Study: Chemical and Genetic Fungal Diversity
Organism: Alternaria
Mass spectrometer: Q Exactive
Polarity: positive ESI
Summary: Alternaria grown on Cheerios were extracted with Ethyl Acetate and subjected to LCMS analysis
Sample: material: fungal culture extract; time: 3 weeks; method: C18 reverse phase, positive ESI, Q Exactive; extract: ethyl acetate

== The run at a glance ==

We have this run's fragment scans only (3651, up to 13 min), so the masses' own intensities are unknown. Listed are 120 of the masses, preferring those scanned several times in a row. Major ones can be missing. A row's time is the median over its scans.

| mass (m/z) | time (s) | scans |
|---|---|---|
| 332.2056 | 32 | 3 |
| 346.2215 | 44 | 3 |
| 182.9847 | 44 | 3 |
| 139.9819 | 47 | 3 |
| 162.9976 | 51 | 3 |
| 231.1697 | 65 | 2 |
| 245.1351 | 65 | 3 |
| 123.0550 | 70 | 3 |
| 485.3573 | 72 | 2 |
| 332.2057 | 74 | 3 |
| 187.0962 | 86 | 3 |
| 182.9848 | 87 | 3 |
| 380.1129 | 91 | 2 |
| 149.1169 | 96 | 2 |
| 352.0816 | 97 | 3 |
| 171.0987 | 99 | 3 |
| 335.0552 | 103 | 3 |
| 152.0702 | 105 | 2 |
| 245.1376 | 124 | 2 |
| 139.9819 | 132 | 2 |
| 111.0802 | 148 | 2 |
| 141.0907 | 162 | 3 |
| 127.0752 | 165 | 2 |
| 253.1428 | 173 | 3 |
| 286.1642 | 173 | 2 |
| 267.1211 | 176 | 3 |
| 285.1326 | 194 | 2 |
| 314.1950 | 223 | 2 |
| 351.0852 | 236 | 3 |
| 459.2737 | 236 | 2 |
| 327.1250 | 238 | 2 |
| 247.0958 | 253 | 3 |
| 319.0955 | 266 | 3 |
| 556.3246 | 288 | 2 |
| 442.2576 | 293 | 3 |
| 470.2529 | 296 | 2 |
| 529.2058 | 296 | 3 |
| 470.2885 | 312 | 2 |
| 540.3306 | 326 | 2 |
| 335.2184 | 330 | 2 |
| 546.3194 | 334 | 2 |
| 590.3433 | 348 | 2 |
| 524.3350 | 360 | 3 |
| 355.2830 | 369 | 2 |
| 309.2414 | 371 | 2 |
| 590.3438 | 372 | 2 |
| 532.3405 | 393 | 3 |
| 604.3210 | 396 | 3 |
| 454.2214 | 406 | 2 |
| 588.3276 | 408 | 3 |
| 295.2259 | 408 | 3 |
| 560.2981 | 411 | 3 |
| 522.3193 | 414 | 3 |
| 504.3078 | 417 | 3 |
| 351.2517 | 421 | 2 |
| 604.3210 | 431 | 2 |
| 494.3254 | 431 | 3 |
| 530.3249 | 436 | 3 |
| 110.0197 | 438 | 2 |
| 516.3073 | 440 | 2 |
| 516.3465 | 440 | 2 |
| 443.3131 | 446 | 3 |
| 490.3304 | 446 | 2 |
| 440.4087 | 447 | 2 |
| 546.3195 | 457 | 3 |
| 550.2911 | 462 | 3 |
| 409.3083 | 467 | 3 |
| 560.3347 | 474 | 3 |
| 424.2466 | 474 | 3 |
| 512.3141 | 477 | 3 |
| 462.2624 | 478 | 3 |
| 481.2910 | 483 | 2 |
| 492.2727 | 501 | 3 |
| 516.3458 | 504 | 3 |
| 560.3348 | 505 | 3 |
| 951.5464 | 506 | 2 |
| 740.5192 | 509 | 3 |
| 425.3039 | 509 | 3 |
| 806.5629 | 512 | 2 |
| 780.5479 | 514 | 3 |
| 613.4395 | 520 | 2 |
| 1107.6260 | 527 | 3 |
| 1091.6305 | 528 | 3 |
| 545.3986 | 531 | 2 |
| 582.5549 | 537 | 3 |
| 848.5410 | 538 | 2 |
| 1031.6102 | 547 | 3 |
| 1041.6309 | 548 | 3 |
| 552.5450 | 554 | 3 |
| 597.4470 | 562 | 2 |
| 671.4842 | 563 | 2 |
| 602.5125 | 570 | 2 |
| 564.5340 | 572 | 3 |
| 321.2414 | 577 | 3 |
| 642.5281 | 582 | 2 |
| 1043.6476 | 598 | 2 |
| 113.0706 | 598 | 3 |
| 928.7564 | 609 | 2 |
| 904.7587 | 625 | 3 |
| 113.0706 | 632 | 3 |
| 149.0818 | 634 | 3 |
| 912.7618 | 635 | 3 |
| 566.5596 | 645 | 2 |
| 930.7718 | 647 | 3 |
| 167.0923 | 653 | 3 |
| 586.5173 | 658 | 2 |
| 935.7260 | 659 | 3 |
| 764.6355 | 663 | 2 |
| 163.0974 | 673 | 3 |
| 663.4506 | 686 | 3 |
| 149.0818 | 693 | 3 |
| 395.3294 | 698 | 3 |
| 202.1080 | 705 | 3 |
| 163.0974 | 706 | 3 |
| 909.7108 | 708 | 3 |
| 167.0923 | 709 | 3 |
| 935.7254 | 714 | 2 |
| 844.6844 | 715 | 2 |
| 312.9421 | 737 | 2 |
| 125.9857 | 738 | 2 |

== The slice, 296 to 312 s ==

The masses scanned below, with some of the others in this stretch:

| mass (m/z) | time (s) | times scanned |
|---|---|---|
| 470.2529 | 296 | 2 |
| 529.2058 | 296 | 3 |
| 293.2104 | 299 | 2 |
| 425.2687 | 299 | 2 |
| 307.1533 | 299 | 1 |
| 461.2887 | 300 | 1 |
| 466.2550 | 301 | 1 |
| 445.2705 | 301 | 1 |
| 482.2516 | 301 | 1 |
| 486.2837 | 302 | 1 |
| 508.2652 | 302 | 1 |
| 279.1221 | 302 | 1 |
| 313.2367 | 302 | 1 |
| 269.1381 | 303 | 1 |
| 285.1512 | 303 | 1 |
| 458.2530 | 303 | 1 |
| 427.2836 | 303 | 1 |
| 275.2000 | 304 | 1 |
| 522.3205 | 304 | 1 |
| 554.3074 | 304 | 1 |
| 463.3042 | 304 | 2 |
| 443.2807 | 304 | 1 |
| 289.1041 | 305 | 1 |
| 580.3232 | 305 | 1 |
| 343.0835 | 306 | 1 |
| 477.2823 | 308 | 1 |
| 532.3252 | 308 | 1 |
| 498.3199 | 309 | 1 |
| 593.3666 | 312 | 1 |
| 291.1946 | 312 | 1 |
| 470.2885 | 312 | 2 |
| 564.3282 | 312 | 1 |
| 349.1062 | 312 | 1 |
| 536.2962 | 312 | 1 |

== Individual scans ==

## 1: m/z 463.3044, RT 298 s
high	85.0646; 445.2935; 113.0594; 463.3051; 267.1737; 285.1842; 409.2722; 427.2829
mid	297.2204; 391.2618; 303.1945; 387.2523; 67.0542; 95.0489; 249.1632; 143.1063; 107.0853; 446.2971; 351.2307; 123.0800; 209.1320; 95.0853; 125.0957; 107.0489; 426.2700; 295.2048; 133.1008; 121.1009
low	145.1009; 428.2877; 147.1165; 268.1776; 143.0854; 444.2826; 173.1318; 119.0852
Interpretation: Ion formula C27H43O6+; adduct and structure open. Class: Steroids and steroid derivatives.
Peak formulas, by exact mass:
  m/z 67.0542 C5H7+
  m/z 85.0646 C5H9O+
  m/z 95.0489 C6H7O+
  m/z 95.0853 C7H11+
  m/z 107.0489 C7H7O+
  m/z 107.0853 C8H11+
  m/z 113.0594 C6H9O2+
  m/z 119.0852 C9H11+
  m/z 123.0800 C8H11O+
  m/z 125.0957 C8H13O+
  m/z 143.0854 C11H11+
  m/z 143.1063 C8H15O2+
  m/z 145.1009 C11H13+
  m/z 173.1318 C13H17+
  m/z 209.1320 C16H17+
  m/z 249.1632 C19H21+
  m/z 285.1842 C19H25O2+
  m/z 297.2204 C21H29O+
  m/z 303.1945 C19H27O3+
  m/z 351.2307 C24H31O2+
  m/z 387.2523 C24H35O4+ (C3H8O2 lost)
  m/z 391.2618 C27H35O2+
  m/z 409.2722 C27H37O3+ (3 H2O lost)
  m/z 427.2829 C27H39O4+ (2 H2O lost)
  m/z 445.2935 C27H41O5+ (H2O lost)
  m/z 463.3051 C27H43O6+ precursor

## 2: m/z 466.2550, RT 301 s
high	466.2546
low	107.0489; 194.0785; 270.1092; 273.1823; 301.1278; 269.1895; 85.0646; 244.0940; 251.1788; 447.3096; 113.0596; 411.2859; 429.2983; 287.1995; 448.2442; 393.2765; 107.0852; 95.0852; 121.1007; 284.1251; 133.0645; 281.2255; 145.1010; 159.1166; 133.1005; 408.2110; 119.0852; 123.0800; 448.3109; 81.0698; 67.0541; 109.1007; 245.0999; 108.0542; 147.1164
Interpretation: Ion C26H37NNaO5+, likely [M+Na]+ of C26H37NO5; structure open.
Peak formulas, by exact mass:
  m/z 67.0541 C5H7+
  m/z 81.0698 C6H9+
  m/z 85.0646 C5H9O+
  m/z 95.0852 C7H11+
  m/z 107.0489 C7H7O+
  m/z 107.0852 C8H11+
  m/z 109.1007 C8H13+
  m/z 113.0596 C6H9O2+
  m/z 119.0852 C9H11+
  m/z 123.0800 C8H11O+
  m/z 133.0645 C9H9O+
  m/z 145.1010 C11H13+
  m/z 159.1166 C12H15+
  m/z 194.0785 C8H13NNaO3+
  m/z 244.0940 C12H15NNaO3+
  m/z 251.1788 C19H23+
  m/z 269.1895 C19H25O+
  m/z 270.1092 C14H17NNaO3+
  m/z 273.1823 C16H26NaO2+
  m/z 281.2255 C21H29+
  m/z 284.1251 C15H19NNaO3+
  m/z 287.1995 C19H27O2+
  m/z 301.1278 C15H20NNaO4+•
  m/z 448.2442 C26H35NNaO4+ (H2O lost)
  m/z 466.2546 C26H37NNaO5+ precursor

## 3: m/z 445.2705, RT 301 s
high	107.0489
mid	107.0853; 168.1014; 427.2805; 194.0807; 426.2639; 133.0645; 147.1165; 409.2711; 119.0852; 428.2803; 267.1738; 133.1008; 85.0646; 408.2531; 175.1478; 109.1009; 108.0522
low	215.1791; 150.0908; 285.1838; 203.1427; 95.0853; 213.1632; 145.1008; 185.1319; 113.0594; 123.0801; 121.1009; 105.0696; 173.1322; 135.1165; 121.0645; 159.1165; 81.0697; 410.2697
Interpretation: Fragments with one fitting formula: 173.1322 C13H17+, 159.1165 C12H15+, 150.0908 C9H12NO+, 145.1008 C11H13+, 135.1165 C10H15+, 123.0801 C8H11O+, 121.0645 C8H9O+, 119.0852 C9H11+, 113.0594 C6H9O2+, 109.1009 C8H13+, 107.0853 C8H11+, 107.0489 C7H7O+, 105.0696 C8H9+, 95.0853 C7H11+, 85.0646 C5H9O+, 81.0697 C6H9+.

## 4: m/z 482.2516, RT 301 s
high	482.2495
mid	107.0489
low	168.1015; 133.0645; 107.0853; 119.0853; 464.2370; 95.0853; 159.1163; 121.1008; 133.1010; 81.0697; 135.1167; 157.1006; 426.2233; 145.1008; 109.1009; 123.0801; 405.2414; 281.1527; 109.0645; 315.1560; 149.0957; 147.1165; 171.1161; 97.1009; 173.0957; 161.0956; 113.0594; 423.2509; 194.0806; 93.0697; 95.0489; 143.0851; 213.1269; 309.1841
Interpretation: Ranked ion formulas (unconfirmed): C28H36NO6+, score 0.68. Assuming C28H36NO6+: peaks explained: 423.2509 C27H35O4+, 405.2414 C27H33O3+, 309.1841 C21H25O2+, 281.1527 C19H21O2+, 213.1269 C15H17O+, 194.0806 C10H12NO3+, 173.0957 C12H13O+, 171.1161 C13H15+, 168.1015 C9H14NO2+, 161.0956 C11H13O+, 159.1163 C12H15+, 157.1006 C12H13+, 149.0957 C10H13O+, 145.1008 C11H13+, 143.0851 C11H11+, 135.1167 C10H15+, 133.0645 C9H9O+, 123.0801 C8H11O+, 119.0853 C9H11+, 113.0594 C6H9O2+, 109.1009 C8H13+, 109.0645 C7H9O+, 107.0853 C8H11+, 107.0489 C7H7O+, 97.1009 C7H13+, 95.0853 C7H11+, 95.0489 C6H7O+, 93.0697 C7H9+, 81.0697 C6H9+.

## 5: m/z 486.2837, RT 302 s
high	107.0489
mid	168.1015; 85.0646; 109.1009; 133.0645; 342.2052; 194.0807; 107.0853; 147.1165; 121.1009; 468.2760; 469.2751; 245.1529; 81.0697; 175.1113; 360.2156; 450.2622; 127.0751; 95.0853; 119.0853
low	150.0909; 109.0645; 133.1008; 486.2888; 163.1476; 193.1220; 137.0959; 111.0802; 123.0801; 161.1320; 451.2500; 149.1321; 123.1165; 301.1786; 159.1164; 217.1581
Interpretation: Ion formula C28H40NO6+; adduct and structure open.
Peak formulas, by exact mass:
  m/z 81.0697 C6H9+
  m/z 85.0646 C5H9O+
  m/z 95.0853 C7H11+
  m/z 107.0489 C7H7O+
  m/z 107.0853 C8H11+
  m/z 109.0645 C7H9O+
  m/z 109.1009 C8H13+
  m/z 111.0802 C7H11O+
  m/z 119.0853 C9H11+
  m/z 123.0801 C8H11O+
  m/z 123.1165 C9H15+
  m/z 127.0751 C7H11O2+
  m/z 133.0645 C9H9O+
  m/z 137.0959 C9H13O+
  m/z 149.1321 C11H17+
  m/z 150.0909 C9H12NO+
  m/z 159.1164 C12H15+
  m/z 161.1320 C12H17+
  m/z 163.1476 C12H19+
  m/z 168.1015 C9H14NO2+
  m/z 175.1113 C12H15O+
  m/z 193.1220 C12H17O2+
  m/z 194.0807 C10H12NO3+
  m/z 217.1581 C15H21O+
  m/z 245.1529 C16H21O2+
  m/z 301.1786 C19H25O3+
  m/z 342.2052 C21H28NO3+
  m/z 360.2156 C21H30NO4+
  m/z 450.2622 C28H36NO4+ (2 H2O lost)
  m/z 486.2888 C28H40NO6+ precursor

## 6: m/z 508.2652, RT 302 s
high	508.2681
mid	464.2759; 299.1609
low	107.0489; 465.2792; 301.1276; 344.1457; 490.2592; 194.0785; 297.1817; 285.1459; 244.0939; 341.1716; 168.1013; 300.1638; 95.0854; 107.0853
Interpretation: Best ion formula, uncertain: C28H39NNaO6+.
Peak formulas, by exact mass:
  m/z 95.0854 C7H11+
  m/z 107.0489 C7H7O+
  m/z 107.0853 C8H11+
  m/z 168.1013 C9H14NO2+
  m/z 194.0785 C8H13NNaO3+
  m/z 244.0939 C12H15NNaO3+
  m/z 285.1459 C16H22NaO3+
  m/z 297.1817 C18H26NaO2+
  m/z 299.1609 C17H24NaO3+
  m/z 301.1276 C15H20NNaO4+•
  m/z 341.1716 C19H26NaO4+
  m/z 344.1457 C17H23NNaO5+
  m/z 464.2759 C27H39NNaO4+ (CO2 lost)
  m/z 508.2681 C28H39NNaO6+ precursor

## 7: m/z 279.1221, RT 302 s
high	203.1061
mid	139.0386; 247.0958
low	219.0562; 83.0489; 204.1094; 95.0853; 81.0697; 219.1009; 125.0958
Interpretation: Ion C15H19O5+, likely [M+H]+ of C15H18O5; structure open.
Peak formulas, by exact mass:
  m/z 81.0697 C6H9+
  m/z 83.0489 C5H7O+
  m/z 95.0853 C7H11+
  m/z 125.0958 C8H13O+
  m/z 139.0386 C7H7O3+
  m/z 203.1061 C13H15O2+ (C2H4O3 lost)
  m/z 219.1009 C13H15O3+ (C2H4O2 lost)
  m/z 247.0958 C14H15O4+ (CH4O lost)

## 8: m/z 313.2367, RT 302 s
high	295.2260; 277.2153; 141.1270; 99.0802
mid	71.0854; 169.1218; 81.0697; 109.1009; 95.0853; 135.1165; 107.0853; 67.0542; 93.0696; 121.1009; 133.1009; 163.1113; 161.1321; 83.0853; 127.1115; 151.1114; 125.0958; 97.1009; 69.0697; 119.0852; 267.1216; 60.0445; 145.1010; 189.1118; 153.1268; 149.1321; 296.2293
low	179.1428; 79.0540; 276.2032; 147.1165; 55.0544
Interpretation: Ion formula C18H33O4+; adduct and structure open.
Peak formulas, by exact mass:
  m/z 55.0544 C4H7+
  m/z 67.0542 C5H7+
  m/z 69.0697 C5H9+
  m/z 71.0854 C5H11+
  m/z 79.0540 C6H7+
  m/z 81.0697 C6H9+
  m/z 83.0853 C6H11+
  m/z 93.0696 C7H9+
  m/z 95.0853 C7H11+
  m/z 97.1009 C7H13+
  m/z 99.0802 C6H11O+
  m/z 107.0853 C8H11+
  m/z 109.1009 C8H13+
  m/z 119.0852 C9H11+
  m/z 125.0958 C8H13O+
  m/z 127.1115 C8H15O+
  m/z 135.1165 C10H15+
  m/z 141.1270 C9H17O+
  m/z 145.1010 C11H13+
  m/z 149.1321 C11H17+
  m/z 151.1114 C10H15O+
  m/z 153.1268 C10H17O+
  m/z 161.1321 C12H17+
  m/z 163.1113 C11H15O+
  m/z 169.1218 C10H17O2+
  m/z 179.1428 C12H19O+
  m/z 189.1118 C9H17O4+
  m/z 277.2153 C18H29O2+ (2 H2O lost)
  m/z 295.2260 C18H31O3+ (H2O lost)

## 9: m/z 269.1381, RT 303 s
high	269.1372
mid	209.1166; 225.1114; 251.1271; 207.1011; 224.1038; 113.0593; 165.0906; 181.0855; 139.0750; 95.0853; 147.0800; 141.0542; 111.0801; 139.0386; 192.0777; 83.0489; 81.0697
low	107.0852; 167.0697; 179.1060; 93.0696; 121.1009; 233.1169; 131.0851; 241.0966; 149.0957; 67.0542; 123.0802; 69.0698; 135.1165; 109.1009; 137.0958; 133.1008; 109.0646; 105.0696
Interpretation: Ion formula C14H21O5+; adduct and structure open.
Peak formulas, by exact mass:
  m/z 67.0542 C5H7+
  m/z 69.0698 C5H9+
  m/z 81.0697 C6H9+
  m/z 83.0489 C5H7O+
  m/z 93.0696 C7H9+
  m/z 95.0853 C7H11+
  m/z 105.0696 C8H9+
  m/z 107.0852 C8H11+
  m/z 109.0646 C7H9O+
  m/z 109.1009 C8H13+
  m/z 111.0801 C7H11O+
  m/z 113.0593 C6H9O2+
  m/z 123.0802 C8H11O+
  m/z 131.0851 C10H11+
  m/z 135.1165 C10H15+
  m/z 137.0958 C9H13O+
  m/z 139.0386 C7H7O3+
  m/z 139.0750 C8H11O2+
  m/z 141.0542 C7H9O3+
  m/z 147.0800 C10H11O+
  m/z 149.0957 C10H13O+
  m/z 165.0906 C10H13O2+
  m/z 167.0697 C9H11O3+
  m/z 179.1060 C11H15O2+ (C3H6O3 lost)
  m/z 181.0855 C10H13O3+ (C4H8O2 lost)
  m/z 192.0777 C11H12O3+•
  m/z 207.1011 C12H15O3+ (C2H6O2 lost)
  m/z 209.1166 C12H17O3+ (C2H4O2 lost)
  m/z 224.1038 C12H16O4+•
  m/z 225.1114 C12H17O4+ (C2H4O lost)
  m/z 233.1169 C14H17O3+ (2 H2O lost)
  m/z 251.1271 C14H19O4+ (H2O lost)
  m/z 269.1372 C14H21O5+ precursor

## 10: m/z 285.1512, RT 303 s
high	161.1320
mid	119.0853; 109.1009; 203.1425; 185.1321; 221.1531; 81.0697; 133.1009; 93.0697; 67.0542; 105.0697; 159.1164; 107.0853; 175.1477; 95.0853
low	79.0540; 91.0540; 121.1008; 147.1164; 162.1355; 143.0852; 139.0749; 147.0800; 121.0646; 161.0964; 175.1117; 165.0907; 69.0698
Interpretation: Ion C15H25O3S+, likely [M+H]+ of C15H24O3S; structure open.
Peak formulas, by exact mass:
  m/z 67.0542 C5H7+
  m/z 69.0698 C5H9+
  m/z 79.0540 C6H7+
  m/z 81.0697 C6H9+
  m/z 91.0540 C7H7+
  m/z 93.0697 C7H9+
  m/z 95.0853 C7H11+
  m/z 105.0697 C8H9+
  m/z 107.0853 C8H11+
  m/z 109.1009 C8H13+
  m/z 119.0853 C9H11+
  m/z 121.0646 C8H9O+
  m/z 139.0749 C8H11O2+
  m/z 143.0852 C11H11+
  m/z 147.0800 C10H11O+
  m/z 159.1164 C12H15+
  m/z 161.0964 C11H13O+
  m/z 161.1320 C12H17+
  m/z 165.0907 C10H13O2+
  m/z 175.1117 C12H15O+
  m/z 175.1477 C13H19+
  m/z 185.1321 C14H17+
  m/z 203.1425 C14H19O+
  m/z 221.1531 C14H21O2+ (CH4OS lost)

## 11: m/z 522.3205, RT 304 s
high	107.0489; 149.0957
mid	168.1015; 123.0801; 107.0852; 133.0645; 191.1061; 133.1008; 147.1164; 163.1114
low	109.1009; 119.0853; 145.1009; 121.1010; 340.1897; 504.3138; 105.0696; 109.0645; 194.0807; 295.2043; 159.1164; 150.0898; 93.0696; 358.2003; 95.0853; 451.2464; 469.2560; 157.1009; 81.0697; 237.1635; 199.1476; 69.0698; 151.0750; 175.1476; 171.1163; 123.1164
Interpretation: Ranked ion formulas (unconfirmed): C32H44NO5+, score 0.88. Assuming C32H44NO5+: fragments: 451.2464 C28H35O5+, 358.2003 C21H28NO4+, 340.1897 C21H26NO3+, 295.2043 C21H27O+, 237.1635 C18H21+, 199.1476 C15H19+, 194.0807 C10H12NO3+, 191.1061 C12H15O2+, 175.1476 C13H19+, 171.1163 C13H15+, 168.1015 C9H14NO2+, 163.1114 C11H15O+, 159.1164 C12H15+, 157.1009 C12H13+, 151.0750 C9H11O2+, 149.0957 C10H13O+, 145.1009 C11H13+, 133.0645 C9H9O+, 123.1164 C9H15+, 123.0801 C8H11O+, 119.0853 C9H11+, 109.1009 C8H13+, 109.0645 C7H9O+, 107.0852 C8H11+, 107.0489 C7H7O+, 105.0696 C8H9+, 95.0853 C7H11+, 93.0696 C7H9+, 81.0697 C6H9+, 69.0698 C5H9+.

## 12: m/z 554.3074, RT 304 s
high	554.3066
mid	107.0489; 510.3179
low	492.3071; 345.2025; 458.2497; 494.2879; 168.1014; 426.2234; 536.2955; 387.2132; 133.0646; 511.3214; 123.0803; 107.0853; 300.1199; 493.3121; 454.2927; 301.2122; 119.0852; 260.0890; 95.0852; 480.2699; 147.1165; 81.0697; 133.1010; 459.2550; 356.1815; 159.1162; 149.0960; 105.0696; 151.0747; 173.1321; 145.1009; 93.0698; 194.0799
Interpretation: Best ion formula, uncertain: C30H45NNaO7+.
Peak formulas, by exact mass:
  m/z 81.0697 C6H9+
  m/z 93.0698 C7H9+
  m/z 95.0852 C7H11+
  m/z 105.0696 C8H9+
  m/z 107.0489 C7H7O+
  m/z 107.0853 C8H11+
  m/z 119.0852 C9H11+
  m/z 123.0803 C8H11O+
  m/z 133.0646 C9H9O+
  m/z 145.1009 C11H13+
  m/z 149.0960 C10H13O+
  m/z 151.0747 C9H11O2+
  m/z 159.1162 C12H15+
  m/z 168.1014 C9H14NO2+
  m/z 173.1321 C13H17+
  m/z 194.0799 C10H12NO3+
  m/z 260.0890 C12H15NNaO4+
  m/z 300.1199 C15H19NNaO4+
  m/z 301.2122 C18H30NaO2+
  m/z 345.2025 C19H30NaO4+
  m/z 356.1815 C19H27NNaO4+
  m/z 387.2132 C21H32NaO5+
  m/z 426.2234 C23H33NNaO5+
  m/z 458.2497 C24H37NNaO6+ (C6H8O lost)
  m/z 480.2699 C27H39NNaO5+ (C3H6O2 lost)
  m/z 492.3071 C29H43NNaO4+ (CH2O3 lost)
  m/z 510.3179 C29H45NNaO5+ (CO2 lost)
  m/z 536.2955 C30H43NNaO6+ (H2O lost)
  m/z 554.3066 C30H45NNaO7+ precursor

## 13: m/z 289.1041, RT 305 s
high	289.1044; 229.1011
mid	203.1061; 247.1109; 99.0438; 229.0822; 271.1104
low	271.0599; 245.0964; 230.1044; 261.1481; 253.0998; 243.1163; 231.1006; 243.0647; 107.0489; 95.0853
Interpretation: Ion formula C14H18NaO5+; adduct and structure open. This scan alone may not settle the call.

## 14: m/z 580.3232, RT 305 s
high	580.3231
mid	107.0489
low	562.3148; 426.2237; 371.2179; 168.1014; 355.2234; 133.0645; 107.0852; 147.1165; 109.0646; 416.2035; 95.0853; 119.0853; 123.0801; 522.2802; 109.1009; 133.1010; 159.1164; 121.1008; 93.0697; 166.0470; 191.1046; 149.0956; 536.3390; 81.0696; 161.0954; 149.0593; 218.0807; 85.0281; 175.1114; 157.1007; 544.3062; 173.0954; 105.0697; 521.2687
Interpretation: Fragments with one fitting formula: 159.1164 C12H15+, 157.1007 C12H13+, 149.0956 C10H13O+, 123.0801 C8H11O+, 119.0853 C9H11+, 109.1009 C8H13+, 109.0646 C7H9O+, 107.0852 C8H11+, 107.0489 C7H7O+, 105.0697 C8H9+, 95.0853 C7H11+, 93.0697 C7H9+, 85.0281 C4H5O2+, 81.0696 C6H9+.

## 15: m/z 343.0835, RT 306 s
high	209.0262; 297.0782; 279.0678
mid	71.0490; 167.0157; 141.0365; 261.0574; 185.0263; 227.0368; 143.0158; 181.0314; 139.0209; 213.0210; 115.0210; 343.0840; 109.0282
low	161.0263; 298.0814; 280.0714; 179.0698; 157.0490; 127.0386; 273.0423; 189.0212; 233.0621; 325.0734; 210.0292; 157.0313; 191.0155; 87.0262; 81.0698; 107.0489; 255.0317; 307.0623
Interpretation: Ion C15H19O7S+, likely [M+H]+ of C15H18O7S; structure open.
Peak formulas, by exact mass:
  m/z 71.0490 C4H7O+
  m/z 81.0698 C6H9+
  m/z 87.0262 C4H7S+
  m/z 107.0489 C7H7O+
  m/z 109.0282 C6H5O2+
  m/z 115.0210 C5H7OS+
  m/z 127.0386 C6H7O3+
  m/z 139.0209 C7H7OS+
  m/z 141.0365 C7H9OS+
  m/z 143.0158 C6H7O2S+
  m/z 157.0313 C7H9O2S+
  m/z 157.0490 C7H9O4+
  m/z 161.0263 C6H9O3S+
  m/z 167.0157 C8H7O2S+
  m/z 179.0698 C10H11O3+
  m/z 181.0314 C9H9O2S+
  m/z 185.0263 C8H9O3S+
  m/z 189.0212 C7H9O4S+
  m/z 191.0155 C10H7O2S+
  m/z 209.0262 C10H9O3S+
  m/z 213.0210 C9H9O4S+
  m/z 227.0368 C10H11O4S+
  m/z 233.0621 C13H13O2S+
  m/z 255.0317 C11H11O5S+ (C4H8O2 lost)
  m/z 261.0574 C14H13O3S+
  m/z 273.0423 C11H13O6S+ (C4H6O lost)
  m/z 279.0678 C14H15O4S+ (CH2O2 + H2O lost)
  m/z 297.0782 C14H17O5S+ (CH2O2 lost)
  m/z 307.0623 C15H15O5S+ (2 H2O lost)
  m/z 325.0734 C15H17O6S+ (H2O lost)
  m/z 343.0840 C15H19O7S+ precursor

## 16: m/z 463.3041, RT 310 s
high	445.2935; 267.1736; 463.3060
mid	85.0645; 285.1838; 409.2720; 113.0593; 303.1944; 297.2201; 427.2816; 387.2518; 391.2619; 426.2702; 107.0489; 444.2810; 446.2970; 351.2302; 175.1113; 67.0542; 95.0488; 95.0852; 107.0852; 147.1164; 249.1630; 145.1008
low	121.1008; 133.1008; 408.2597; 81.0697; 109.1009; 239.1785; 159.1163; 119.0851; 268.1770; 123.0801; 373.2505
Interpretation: Ion formula C27H43O6+; adduct and structure open. Class: Steroids and steroid derivatives.
Peak formulas, by exact mass:
  m/z 67.0542 C5H7+
  m/z 81.0697 C6H9+
  m/z 85.0645 C5H9O+
  m/z 95.0488 C6H7O+
  m/z 95.0852 C7H11+
  m/z 107.0489 C7H7O+
  m/z 107.0852 C8H11+
  m/z 109.1009 C8H13+
  m/z 113.0593 C6H9O2+
  m/z 119.0851 C9H11+
  m/z 123.0801 C8H11O+
  m/z 145.1008 C11H13+
  m/z 159.1163 C12H15+
  m/z 175.1113 C12H15O+
  m/z 239.1785 C18H23+
  m/z 249.1630 C19H21+
  m/z 285.1838 C19H25O2+
  m/z 297.2201 C21H29O+
  m/z 303.1944 C19H27O3+
  m/z 351.2302 C24H31O2+
  m/z 373.2505 C27H33O+
  m/z 387.2518 C24H35O4+ (C3H8O2 lost)
  m/z 391.2619 C27H35O2+
  m/z 409.2720 C27H37O3+ (3 H2O lost)
  m/z 427.2816 C27H39O4+ (2 H2O lost)
  m/z 445.2935 C27H41O5+ (H2O lost)
  m/z 463.3060 C27H43O6+ precursor

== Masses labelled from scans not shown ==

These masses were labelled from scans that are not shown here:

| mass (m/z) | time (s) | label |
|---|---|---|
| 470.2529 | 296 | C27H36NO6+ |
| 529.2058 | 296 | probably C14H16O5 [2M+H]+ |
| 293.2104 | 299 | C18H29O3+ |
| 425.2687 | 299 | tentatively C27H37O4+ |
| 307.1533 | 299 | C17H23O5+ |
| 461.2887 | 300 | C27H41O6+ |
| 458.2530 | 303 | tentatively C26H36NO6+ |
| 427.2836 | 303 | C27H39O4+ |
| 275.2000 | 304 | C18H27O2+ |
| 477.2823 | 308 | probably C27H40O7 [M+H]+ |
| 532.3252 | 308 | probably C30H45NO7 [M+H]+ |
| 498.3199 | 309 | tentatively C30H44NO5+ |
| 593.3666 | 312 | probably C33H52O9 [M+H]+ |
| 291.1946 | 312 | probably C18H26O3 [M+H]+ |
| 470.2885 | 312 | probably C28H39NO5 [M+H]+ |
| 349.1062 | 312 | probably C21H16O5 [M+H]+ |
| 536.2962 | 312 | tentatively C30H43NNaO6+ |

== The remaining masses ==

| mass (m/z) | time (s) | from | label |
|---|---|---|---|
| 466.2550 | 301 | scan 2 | probably C26H37NO5 [M+Na]+ |
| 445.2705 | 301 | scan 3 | no label |
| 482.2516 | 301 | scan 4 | no label |
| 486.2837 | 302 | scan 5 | C28H40NO6+ |
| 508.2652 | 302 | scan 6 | tentatively C28H39NNaO6+ |
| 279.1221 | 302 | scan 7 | probably C15H18O5 [M+H]+ |
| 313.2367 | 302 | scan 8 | C18H33O4+ |
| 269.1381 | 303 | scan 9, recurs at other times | C14H21O5+ (perhaps background, or a peak's tail) |
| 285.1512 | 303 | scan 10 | probably C15H24O3S [M+H]+ |
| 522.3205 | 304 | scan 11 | no label |
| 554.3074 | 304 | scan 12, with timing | probably [M+Na]+ of the molecule that gives 532.3252 (C30H45NO7) |
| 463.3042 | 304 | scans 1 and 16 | C27H43O6+ |
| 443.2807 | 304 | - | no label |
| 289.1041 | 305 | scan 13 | probably C14H18NaO5+ |
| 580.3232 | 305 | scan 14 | no label |
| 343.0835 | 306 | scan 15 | probably C15H18O7S [M+H]+ |
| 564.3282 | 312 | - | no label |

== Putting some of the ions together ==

- At 308 s, 2 masses probably come from one molecule, C30H45NO7: 532.3252 [M+H]+ and 554.3074 [M+Na]+.